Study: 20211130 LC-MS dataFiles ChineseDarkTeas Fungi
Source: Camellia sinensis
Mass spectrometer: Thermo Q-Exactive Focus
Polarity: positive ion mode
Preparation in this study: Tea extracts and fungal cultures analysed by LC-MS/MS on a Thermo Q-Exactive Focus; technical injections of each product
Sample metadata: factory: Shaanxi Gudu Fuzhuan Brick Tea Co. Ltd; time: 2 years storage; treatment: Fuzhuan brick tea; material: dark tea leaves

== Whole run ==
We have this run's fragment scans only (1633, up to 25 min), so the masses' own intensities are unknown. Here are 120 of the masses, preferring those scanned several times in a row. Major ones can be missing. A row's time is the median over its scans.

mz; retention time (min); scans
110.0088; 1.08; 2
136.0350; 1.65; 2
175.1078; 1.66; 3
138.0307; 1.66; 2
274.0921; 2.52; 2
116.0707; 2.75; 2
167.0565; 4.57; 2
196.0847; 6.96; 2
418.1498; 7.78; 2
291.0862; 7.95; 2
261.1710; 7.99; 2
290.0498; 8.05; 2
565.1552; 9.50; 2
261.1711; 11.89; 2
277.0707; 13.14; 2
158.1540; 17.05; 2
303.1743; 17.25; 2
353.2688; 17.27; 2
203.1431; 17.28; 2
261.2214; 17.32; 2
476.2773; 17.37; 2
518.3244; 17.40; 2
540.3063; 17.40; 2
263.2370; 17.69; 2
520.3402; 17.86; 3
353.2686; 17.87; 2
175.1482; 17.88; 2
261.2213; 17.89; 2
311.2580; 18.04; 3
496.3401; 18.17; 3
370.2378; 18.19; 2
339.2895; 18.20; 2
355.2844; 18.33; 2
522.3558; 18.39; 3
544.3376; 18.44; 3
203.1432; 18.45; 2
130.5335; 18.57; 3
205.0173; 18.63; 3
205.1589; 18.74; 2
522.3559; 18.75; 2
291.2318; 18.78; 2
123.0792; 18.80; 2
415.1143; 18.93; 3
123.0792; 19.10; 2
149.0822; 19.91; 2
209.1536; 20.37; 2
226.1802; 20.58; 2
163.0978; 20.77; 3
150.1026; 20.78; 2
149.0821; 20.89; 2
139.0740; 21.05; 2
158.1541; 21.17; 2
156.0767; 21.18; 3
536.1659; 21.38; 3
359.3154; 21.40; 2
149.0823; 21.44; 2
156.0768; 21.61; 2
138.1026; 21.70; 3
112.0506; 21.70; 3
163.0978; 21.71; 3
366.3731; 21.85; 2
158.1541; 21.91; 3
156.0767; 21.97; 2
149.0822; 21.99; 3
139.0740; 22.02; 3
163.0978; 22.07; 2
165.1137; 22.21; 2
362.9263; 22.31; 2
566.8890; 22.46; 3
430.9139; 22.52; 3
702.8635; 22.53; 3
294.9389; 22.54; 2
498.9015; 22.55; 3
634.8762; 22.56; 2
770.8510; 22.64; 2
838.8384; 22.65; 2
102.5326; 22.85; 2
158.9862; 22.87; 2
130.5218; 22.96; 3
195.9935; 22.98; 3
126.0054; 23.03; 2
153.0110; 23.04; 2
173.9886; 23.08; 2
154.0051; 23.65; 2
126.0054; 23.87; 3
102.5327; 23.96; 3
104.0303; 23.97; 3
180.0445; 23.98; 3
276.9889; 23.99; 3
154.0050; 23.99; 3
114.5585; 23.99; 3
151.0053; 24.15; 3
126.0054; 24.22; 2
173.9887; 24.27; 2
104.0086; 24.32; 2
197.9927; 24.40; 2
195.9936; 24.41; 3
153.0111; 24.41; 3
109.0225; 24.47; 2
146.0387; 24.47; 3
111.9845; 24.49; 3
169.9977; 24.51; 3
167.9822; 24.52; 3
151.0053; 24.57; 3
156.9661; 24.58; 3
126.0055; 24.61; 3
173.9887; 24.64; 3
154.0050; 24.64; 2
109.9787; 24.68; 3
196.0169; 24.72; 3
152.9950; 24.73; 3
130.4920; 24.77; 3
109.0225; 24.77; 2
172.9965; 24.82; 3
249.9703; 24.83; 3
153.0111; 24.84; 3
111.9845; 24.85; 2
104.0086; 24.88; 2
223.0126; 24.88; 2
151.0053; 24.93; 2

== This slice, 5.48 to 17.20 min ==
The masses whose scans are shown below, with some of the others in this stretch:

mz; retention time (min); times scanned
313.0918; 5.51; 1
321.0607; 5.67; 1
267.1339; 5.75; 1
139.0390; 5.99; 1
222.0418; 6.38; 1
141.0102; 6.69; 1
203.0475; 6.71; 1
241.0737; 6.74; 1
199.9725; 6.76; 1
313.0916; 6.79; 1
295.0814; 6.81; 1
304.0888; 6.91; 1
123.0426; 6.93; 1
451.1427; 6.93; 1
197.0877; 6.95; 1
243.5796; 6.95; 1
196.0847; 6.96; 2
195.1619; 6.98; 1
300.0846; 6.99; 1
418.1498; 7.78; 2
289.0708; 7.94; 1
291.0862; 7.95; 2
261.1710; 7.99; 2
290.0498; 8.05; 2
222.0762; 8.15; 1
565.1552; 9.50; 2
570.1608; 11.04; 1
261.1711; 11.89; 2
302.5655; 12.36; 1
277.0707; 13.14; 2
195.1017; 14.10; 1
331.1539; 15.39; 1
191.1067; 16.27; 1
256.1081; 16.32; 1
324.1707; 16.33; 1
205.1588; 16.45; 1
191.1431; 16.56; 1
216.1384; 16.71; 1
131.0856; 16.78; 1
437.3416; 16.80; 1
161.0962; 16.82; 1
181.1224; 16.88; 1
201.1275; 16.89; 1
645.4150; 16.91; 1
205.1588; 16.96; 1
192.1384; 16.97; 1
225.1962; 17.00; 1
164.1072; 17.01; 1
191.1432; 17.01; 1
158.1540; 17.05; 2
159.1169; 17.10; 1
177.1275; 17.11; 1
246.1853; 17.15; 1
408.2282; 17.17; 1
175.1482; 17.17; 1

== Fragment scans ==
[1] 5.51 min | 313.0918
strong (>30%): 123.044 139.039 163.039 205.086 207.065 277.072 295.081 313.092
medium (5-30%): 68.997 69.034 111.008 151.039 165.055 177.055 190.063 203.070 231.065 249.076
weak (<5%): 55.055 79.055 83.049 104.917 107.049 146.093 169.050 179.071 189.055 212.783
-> The ion is C14H17O8+.
Assigned peaks:
313.092 C14H17O8+ (precursor)
295.081 C14H15O7+ (loss of H2O)
277.072 C14H13O6+ (loss of 2 H2O)
249.076 C13H13O5+ (loss of CH2O2 + H2O)
231.065 C13H11O4+
207.065 C11H11O4+
205.086 C12H13O3+
203.070 C12H11O3+
189.055 C11H9O3+
179.071 C10H11O3+
177.055 C10H9O3+
165.055 C9H9O3+
163.039 C9H7O3+
151.039 C8H7O3+
139.039 C7H7O3+
123.044 C7H7O2+
111.008 C5H3O3+
69.034 C4H5O+
68.997 C3HO2+

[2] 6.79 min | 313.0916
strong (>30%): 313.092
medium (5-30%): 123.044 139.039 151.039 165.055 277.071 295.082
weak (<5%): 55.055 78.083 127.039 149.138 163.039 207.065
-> The ion is C14H17O8+.
Assigned peaks:
313.092 C14H17O8+ (precursor)
295.082 C14H15O7+ (loss of H2O)
277.071 C14H13O6+ (loss of 2 H2O)
207.065 C11H11O4+
165.055 C9H9O3+
163.039 C9H7O3+
151.039 C8H7O3+
139.039 C7H7O3+
127.039 C6H7O3+
123.044 C7H7O2+
55.055 C4H7+

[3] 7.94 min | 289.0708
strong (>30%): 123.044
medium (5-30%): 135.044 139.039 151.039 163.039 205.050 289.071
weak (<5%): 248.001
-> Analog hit: 3`,4,4`,5,7-Pentahydroxyflavan | Oc1cc(O)c2c(c1)OC(c1ccc(O)c(O)c1)CC2O | [M+H]+ | delta -2.0157 | -H2. 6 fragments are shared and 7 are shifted. Formula C15H12O6, [M+H]+. The scaffold is a hypothesis.
Assigned peaks:
289.071 C15H13O6+ (precursor)
205.050 C11H9O4+ (loss of C4H4O2)
163.039 C9H7O3+
151.039 C8H7O3+
139.039 C7H7O3+
135.044 C8H7O2+
123.044 C7H7O2+

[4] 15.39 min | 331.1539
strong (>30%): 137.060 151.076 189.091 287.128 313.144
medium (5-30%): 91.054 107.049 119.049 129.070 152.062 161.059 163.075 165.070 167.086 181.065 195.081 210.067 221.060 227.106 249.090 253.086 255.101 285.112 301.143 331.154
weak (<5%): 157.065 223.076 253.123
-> The ion is C19H23O5+.
Assigned peaks:
331.154 C19H23O5+ (precursor)
313.144 C19H21O4+ (loss of H2O)
301.143 C18H21O4+ (loss of CH2O)
287.128 C17H19O4+ (loss of C2H4O)
285.112 C17H17O4+ (loss of C2H6O)
253.123 C17H17O2+ (loss of C2H6O3)
253.086 C16H13O3+
195.081 C14H11O+
189.091 C12H13O2+
181.065 C13H9O+
167.086 C13H11+
165.070 C13H9+
163.075 C10H11O2+
161.059 C10H9O2+
157.065 C11H9O+
151.076 C9H11O2+
137.060 C8H9O2+
129.070 C10H9+
119.049 C8H7O+
107.049 C7H7O+
91.054 C7H7+

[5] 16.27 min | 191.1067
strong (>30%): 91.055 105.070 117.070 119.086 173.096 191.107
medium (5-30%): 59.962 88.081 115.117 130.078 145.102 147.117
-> The ion is C12H15O2+.
Assigned peaks:
191.107 C12H15O2+ (precursor)
173.096 C12H13O+ (loss of H2O)
147.117 C11H15+ (loss of CO2)
145.102 C11H13+ (loss of CH2O2)
130.078 C10H10+•
119.086 C9H11+ (loss of C3H4O2)
117.070 C9H9+ (loss of C3H6O2)
105.070 C8H9+ (loss of C4H6O2)
91.055 C7H7+

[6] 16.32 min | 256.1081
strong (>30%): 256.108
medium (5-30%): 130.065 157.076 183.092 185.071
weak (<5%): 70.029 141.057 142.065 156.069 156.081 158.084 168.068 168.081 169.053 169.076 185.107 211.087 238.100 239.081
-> The ion is C14H14N3O2+.
Assigned peaks:
256.108 C14H14N3O2+ (precursor)
239.081 C14H11N2O2+ (loss of NH3)
211.087 C13H11N2O+ (loss of CH3NO)
185.107 C12H13N2+ (loss of C2HNO2)
185.071 C11H9N2O+ (loss of C3H5NO)
183.092 C12H11N2+ (loss of C2H3NO2)
169.076 C11H9N2+ (loss of C3H5NO2)
168.081 C12H10N+ (loss of C2H4N2O2)
158.084 C10H10N2+•
157.076 C10H9N2+ (loss of C4H5NO2)
156.081 C11H10N+
142.065 C10H8N+
130.065 C9H8N+

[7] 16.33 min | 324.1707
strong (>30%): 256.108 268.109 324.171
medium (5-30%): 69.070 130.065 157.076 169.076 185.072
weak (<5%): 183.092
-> Neutral formula C19H21N3O2 ([M+H]+); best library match neoechinulin A, SMILES C=CC(C)(C)c1[nH]c2ccccc2c1C=C1NC(=O)C(C)NC1=O. Ambiguous: C=CC(C)(C)c1[nH]c2ccccc2c1Cc1[nH]c(=O)c(C)nc1O fits too.
Assigned peaks:
324.171 C19H22N3O2+ (precursor)
268.109 C15H14N3O2+ (loss of C4H8)
256.108 C14H14N3O2+ (loss of C5H8)
185.072 C11H9N2O+
183.092 C12H11N2+
169.076 C11H9N2+
157.076 C10H9N2+
130.065 C9H8N+
69.070 C5H9+

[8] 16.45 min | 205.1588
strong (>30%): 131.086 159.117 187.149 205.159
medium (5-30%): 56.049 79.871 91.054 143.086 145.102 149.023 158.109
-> The ion is C14H21O+.
Assigned peaks:
205.159 C14H21O+ (precursor)
187.149 C14H19+ (loss of H2O)
159.117 C12H15+ (loss of C2H6O)
145.102 C11H13+ (loss of C3H8O)
143.086 C11H11+
131.086 C10H11+ (loss of C4H10O)
91.054 C7H7+

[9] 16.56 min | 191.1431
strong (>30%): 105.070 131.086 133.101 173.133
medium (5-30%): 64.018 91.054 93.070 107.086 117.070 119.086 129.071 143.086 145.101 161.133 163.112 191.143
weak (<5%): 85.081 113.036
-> The ion is C13H19O+.
Assigned peaks:
191.143 C13H19O+ (precursor)
173.133 C13H17+ (loss of H2O)
163.112 C11H15O+ (loss of C2H4)
161.133 C12H17+ (loss of CH2O)
145.101 C11H13+ (loss of C2H6O)
143.086 C11H11+
133.101 C10H13+ (loss of C3H6O)
131.086 C10H11+ (loss of C3H8O)
129.071 C10H9+
119.086 C9H11+ (loss of C4H8O)
117.070 C9H9+ (loss of C4H10O)
107.086 C8H11+ (loss of C5H8O)
105.070 C8H9+ (loss of C5H10O)
93.070 C7H9+ (loss of C6H10O)
91.054 C7H7+

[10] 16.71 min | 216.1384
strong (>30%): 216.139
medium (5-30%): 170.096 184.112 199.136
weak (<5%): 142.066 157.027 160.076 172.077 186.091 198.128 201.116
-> C14H18NO+; most likely C14H17NO as [M+H]+. No structure assigned.
Assigned peaks:
216.139 C14H18NO+ (precursor)
199.136 C14H17N+•
198.128 C14H16N+ (loss of H2O)
184.112 C13H14N+ (loss of CH4O)
170.096 C12H12N+ (loss of C2H6O)

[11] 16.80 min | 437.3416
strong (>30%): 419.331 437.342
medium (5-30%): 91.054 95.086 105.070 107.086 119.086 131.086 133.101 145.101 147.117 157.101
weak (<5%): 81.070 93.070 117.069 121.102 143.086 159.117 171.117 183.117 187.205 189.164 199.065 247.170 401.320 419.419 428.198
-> The ion is C30H45O2+.
Assigned peaks:
437.342 C30H45O2+ (precursor)
419.331 C30H43O+ (loss of H2O)
401.320 C30H41+ (loss of 2 H2O)
247.170 C16H23O2+
189.164 C14H21+
183.117 C14H15+
171.117 C13H15+
159.117 C12H15+
157.101 C12H13+
147.117 C11H15+
145.101 C11H13+
143.086 C11H11+
133.101 C10H13+
131.086 C10H11+
121.102 C9H13+
119.086 C9H11+
117.069 C9H9+
107.086 C8H11+
105.070 C8H9+
95.086 C7H11+
93.070 C7H9+
91.054 C7H7+
81.070 C6H9+

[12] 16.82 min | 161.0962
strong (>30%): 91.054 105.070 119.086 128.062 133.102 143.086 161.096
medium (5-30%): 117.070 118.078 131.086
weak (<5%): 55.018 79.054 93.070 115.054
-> The ion is C11H13O+.
Assigned peaks:
161.096 C11H13O+ (precursor)
143.086 C11H11+ (loss of H2O)
133.102 C10H13+ (loss of CO)
131.086 C10H11+ (loss of CH2O)
128.062 C10H8+•
119.086 C9H11+ (loss of C2H2O)
117.070 C9H9+ (loss of C2H4O)
115.054 C9H7+ (loss of C2H6O)
105.070 C8H9+ (loss of C3H4O)
93.070 C7H9+ (loss of C4H4O)
91.054 C7H7+ (loss of C4H6O)
55.018 C3H3O+

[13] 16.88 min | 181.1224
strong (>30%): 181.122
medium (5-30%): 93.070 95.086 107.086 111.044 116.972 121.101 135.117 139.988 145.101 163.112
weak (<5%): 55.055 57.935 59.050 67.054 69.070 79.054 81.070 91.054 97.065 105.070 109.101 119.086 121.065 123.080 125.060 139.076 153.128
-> [M+H]+ of Dihydroactinidiolide (C11H16O2); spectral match. CC1(C)CCCC2(C)OC(=O)C=C12 Regioisomers cannot be ruled out by MS2.
Assigned peaks:
181.122 C11H17O2+ (precursor)
163.112 C11H15O+ (loss of H2O)
153.128 C10H17O+ (loss of CO)
145.101 C11H13+ (loss of 2 H2O)
139.076 C8H11O2+ (loss of C3H6)
135.117 C10H15+ (loss of CH2O2)
125.060 C7H9O2+ (loss of C4H8)
123.080 C8H11O+ (loss of C3H6O)
121.101 C9H13+ (loss of C2H4O2)
121.065 C8H9O+ (loss of C3H8O)
119.086 C9H11+ (loss of C2H6O2)
111.044 C6H7O2+ (loss of C5H10)
109.101 C8H13+ (loss of C3H4O2)
107.086 C8H11+ (loss of C3H6O2)
105.070 C8H9+ (loss of C3H8O2)
97.065 C6H9O+ (loss of C5H8O)
95.086 C7H11+ (loss of C4H6O2)
93.070 C7H9+ (loss of C4H8O2)
91.054 C7H7+ (loss of C4H10O2)
81.070 C6H9+
79.054 C6H7+
69.070 C5H9+
67.054 C5H7+
59.050 C3H7O+
55.055 C4H7+

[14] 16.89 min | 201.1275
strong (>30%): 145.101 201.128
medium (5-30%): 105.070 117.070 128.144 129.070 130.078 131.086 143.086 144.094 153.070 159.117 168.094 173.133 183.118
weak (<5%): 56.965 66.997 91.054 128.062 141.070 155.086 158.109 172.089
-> The ion is C14H17O+.
Assigned peaks:
201.128 C14H17O+ (precursor)
183.118 C14H15+ (loss of H2O)
173.133 C13H17+ (loss of CO)
168.094 C13H12+•
159.117 C12H15+ (loss of C2H2O)
155.086 C12H11+ (loss of C2H6O)
153.070 C12H9+
145.101 C11H13+ (loss of C3H4O)
144.094 C11H12+•
143.086 C11H11+ (loss of C3H6O)
141.070 C11H9+ (loss of C3H8O)
131.086 C10H11+ (loss of C4H6O)
130.078 C10H10+•
129.070 C10H9+ (loss of C4H8O)
117.070 C9H9+ (loss of C5H8O)
105.070 C8H9+ (loss of C6H8O)
91.054 C7H7+

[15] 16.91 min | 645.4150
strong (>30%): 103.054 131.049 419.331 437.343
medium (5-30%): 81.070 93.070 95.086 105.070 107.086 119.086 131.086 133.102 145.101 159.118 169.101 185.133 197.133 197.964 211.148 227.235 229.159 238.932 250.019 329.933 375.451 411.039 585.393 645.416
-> The ion is C41H57O6+.
Assigned peaks:
645.416 C41H57O6+ (precursor)
437.343 C30H45O2+
419.331 C30H43O+
229.159 C16H21O+
211.148 C16H19+
197.133 C15H17+
185.133 C14H17+
169.101 C13H13+
159.118 C12H15+
145.101 C11H13+
133.102 C10H13+
131.086 C10H11+
131.049 C9H7O+
119.086 C9H11+
107.086 C8H11+
105.070 C8H9+
103.054 C8H7+
95.086 C7H11+
93.070 C7H9+
81.070 C6H9+

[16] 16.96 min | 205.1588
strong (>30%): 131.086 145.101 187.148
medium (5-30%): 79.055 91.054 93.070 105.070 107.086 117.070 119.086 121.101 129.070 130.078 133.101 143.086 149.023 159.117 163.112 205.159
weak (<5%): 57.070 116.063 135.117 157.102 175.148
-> The ion is C14H21O+.
Assigned peaks:
205.159 C14H21O+ (precursor)
187.148 C14H19+ (loss of H2O)
163.112 C11H15O+ (loss of C3H6)
159.117 C12H15+ (loss of C2H6O)
145.101 C11H13+ (loss of C3H8O)
143.086 C11H11+
133.101 C10H13+ (loss of C4H8O)
131.086 C10H11+ (loss of C4H10O)
130.078 C10H10+•
121.101 C9H13+ (loss of C5H8O)
119.086 C9H11+ (loss of C5H10O)
117.070 C9H9+ (loss of C5H12O)
107.086 C8H11+ (loss of C6H10O)
105.070 C8H9+
93.070 C7H9+
91.054 C7H7+
79.055 C6H7+
Candidates for C14H22O2 [M+H-H2O]+, with the chance of each:
1-[3-(2-hydroxy-2-methylpropyl)phenyl]-2-methylpropan-2-ol, CC(C)(O)Cc1cccc(CC(C)(C)O)c1 (0.06)
1-[4-(2-hydroxy-2-methylpropyl)phenyl]-2-methylpropan-2-ol, CC(C)(O)Cc1ccc(CC(C)(C)O)cc1 (0.04)
1-[4-(1-hydroxy-2-methylpropyl)phenyl]-2-methylpropan-1-ol, CC(C)C(O)c1ccc(C(O)C(C)C)cc1 (0.03)
not listed (0.87)

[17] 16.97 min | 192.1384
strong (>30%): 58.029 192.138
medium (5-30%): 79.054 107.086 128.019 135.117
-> C12H18NO+; most likely C12H17NO as [M+H]+. No structure assigned.
Assigned peaks:
192.138 C12H18NO+ (precursor)
135.117 C10H15+ (loss of C2H3NO)
107.086 C8H11+ (loss of C4H7NO)
79.054 C6H7+
58.029 C2H4NO+
Candidates for C12H17NO [M+H]+, with the chance of each:
4-butyl-N-methylbenzamide, CCCCc1ccc(C(=O)NC)cc1 (0.15)
4-tert-butyl-N-methylbenzamide, CNC(=O)c1ccc(C(C)(C)C)cc1 (0.05)
3,4-diethyl-N-methylbenzamide, CCc1ccc(C(=O)NC)cc1CC (0.03)
not listed (0.77)

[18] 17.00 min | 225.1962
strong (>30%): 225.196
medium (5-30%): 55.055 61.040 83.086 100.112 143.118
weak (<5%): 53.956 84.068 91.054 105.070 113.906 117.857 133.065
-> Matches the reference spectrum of Dicyclohexylurea. Formula C13H24N2O, ion [M+H]+, structure O=C(NC1CCCCC1)NC1CCCCC1. Stereochemistry is not determined.
Assigned peaks:
225.196 C13H25N2O+ (precursor)
143.118 C7H15N2O+ (*NC(=O)NC1CCCCC1)
100.112 C6H14N+ (*NC1CCCCC1)
83.086 C6H11+ (*C1CCCCC1)
55.055 C4H7+

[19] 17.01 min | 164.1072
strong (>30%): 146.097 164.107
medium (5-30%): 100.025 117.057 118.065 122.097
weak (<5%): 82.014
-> C10H14NO+; most likely C10H13NO as [M+H]+. No structure assigned.
Assigned peaks:
164.107 C10H14NO+ (precursor)
146.097 C10H12N+ (loss of H2O)
122.097 C8H12N+ (loss of C2H2O)
118.065 C8H8N+ (loss of C2H6O)
117.057 C8H7N+•

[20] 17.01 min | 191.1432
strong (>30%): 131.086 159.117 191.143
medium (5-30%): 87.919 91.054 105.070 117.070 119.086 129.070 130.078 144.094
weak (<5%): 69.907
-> The ion is C13H19O+.
Assigned peaks:
191.143 C13H19O+ (precursor)
159.117 C12H15+ (loss of CH4O)
144.094 C11H12+•
131.086 C10H11+ (loss of C3H8O)
129.070 C10H9+
119.086 C9H11+ (loss of C4H8O)
117.070 C9H9+ (loss of C4H10O)
105.070 C8H9+ (loss of C5H10O)
91.054 C7H7+

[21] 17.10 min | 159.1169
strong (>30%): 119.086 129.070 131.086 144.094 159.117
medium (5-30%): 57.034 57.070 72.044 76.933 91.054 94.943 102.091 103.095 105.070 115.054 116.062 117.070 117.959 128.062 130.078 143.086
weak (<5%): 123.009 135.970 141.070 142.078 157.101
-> The ion is C12H15+.
Assigned peaks:
159.117 C12H15+ (precursor)
144.094 C11H12+•
143.086 C11H11+ (loss of CH4)
131.086 C10H11+ (loss of C2H4)
130.078 C10H10+•
129.070 C10H9+ (loss of C2H6)
119.086 C9H11+ (loss of C3H4)
117.070 C9H9+ (loss of C3H6)
116.062 C9H8+•
115.054 C9H7+ (loss of C3H8)
105.070 C8H9+ (loss of C4H6)
91.054 C7H7+ (loss of C5H8)
57.070 C4H9+

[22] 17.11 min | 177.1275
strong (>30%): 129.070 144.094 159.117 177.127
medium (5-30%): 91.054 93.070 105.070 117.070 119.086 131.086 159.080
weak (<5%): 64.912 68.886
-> The ion is C12H17O+.
Assigned peaks:
177.127 C12H17O+ (precursor)
159.117 C12H15+ (loss of H2O)
144.094 C11H12+•
131.086 C10H11+ (loss of C2H6O)
129.070 C10H9+
119.086 C9H11+ (loss of C3H6O)
117.070 C9H9+ (loss of C3H8O)
105.070 C8H9+ (loss of C4H8O)
93.070 C7H9+ (loss of C5H8O)
91.054 C7H7+ (loss of C5H10O)

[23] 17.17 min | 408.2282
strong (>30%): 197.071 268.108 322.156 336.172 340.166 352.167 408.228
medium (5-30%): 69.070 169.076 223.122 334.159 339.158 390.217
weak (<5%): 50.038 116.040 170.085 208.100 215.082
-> C24H30N3O3+; most likely C24H29N3O3 as [M+H]+. No structure assigned.
Assigned peaks:
408.228 C24H30N3O3+ (precursor)
352.167 C20H22N3O3+ (loss of C4H8)
340.166 C19H22N3O3+ (loss of C5H8)
336.172 C20H22N3O2+ (loss of C4H8O)
322.156 C19H20N3O2+ (loss of C5H10O)
268.108 C15H14N3O2+
215.082 C12H11N2O2+
197.071 C12H9N2O+
169.076 C11H9N2+
69.070 C5H9+

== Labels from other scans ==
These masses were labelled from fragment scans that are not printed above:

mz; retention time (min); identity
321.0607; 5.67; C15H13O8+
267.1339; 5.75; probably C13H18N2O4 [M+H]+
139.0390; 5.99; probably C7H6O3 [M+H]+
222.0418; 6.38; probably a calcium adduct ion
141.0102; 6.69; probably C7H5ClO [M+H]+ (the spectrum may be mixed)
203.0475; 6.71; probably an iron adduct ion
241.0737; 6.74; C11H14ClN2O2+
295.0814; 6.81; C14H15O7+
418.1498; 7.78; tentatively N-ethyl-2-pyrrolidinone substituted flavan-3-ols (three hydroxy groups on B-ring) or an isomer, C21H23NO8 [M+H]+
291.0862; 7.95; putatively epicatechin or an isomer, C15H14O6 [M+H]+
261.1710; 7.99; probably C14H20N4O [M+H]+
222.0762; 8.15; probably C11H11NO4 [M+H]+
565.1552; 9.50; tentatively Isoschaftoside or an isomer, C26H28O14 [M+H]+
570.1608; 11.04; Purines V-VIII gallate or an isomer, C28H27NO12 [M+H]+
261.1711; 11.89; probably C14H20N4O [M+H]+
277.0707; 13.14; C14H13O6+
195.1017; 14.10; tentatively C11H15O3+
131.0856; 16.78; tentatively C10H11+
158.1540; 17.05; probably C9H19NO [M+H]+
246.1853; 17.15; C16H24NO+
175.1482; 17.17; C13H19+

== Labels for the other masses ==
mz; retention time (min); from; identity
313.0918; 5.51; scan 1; C14H17O8+
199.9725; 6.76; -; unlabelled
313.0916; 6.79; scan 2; C14H17O8+
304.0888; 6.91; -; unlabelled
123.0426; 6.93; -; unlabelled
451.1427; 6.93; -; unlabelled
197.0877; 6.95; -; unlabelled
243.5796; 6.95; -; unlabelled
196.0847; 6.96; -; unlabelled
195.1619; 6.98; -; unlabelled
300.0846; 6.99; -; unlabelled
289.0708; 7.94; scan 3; probably C15H12O6 [M+H]+
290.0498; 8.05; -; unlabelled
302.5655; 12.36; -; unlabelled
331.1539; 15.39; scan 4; C19H23O5+
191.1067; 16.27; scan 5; C12H15O2+
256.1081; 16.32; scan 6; C14H14N3O2+
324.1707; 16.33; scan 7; putatively neoechinulin A or an isomer, C19H21N3O2 [M+H]+
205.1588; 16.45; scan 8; C14H21O+
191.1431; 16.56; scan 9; C13H19O+
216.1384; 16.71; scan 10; probably C14H17NO [M+H]+
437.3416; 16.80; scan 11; C30H45O2+
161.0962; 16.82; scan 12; C11H13O+
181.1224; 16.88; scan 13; putatively Dihydroactinidiolide, C11H16O2 [M+H]+
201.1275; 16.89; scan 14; C14H17O+
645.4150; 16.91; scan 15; C41H57O6+
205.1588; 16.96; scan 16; C14H21O+
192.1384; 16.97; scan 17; probably C12H17NO [M+H]+
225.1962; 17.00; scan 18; putatively Dicyclohexylurea, C13H24N2O [M+H]+, usually a lab contaminant
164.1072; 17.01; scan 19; probably C10H13NO [M+H]+
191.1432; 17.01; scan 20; C13H19O+
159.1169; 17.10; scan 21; C12H15+
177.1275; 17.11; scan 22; C12H17O+
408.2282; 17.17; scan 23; probably C24H29N3O3 [M+H]+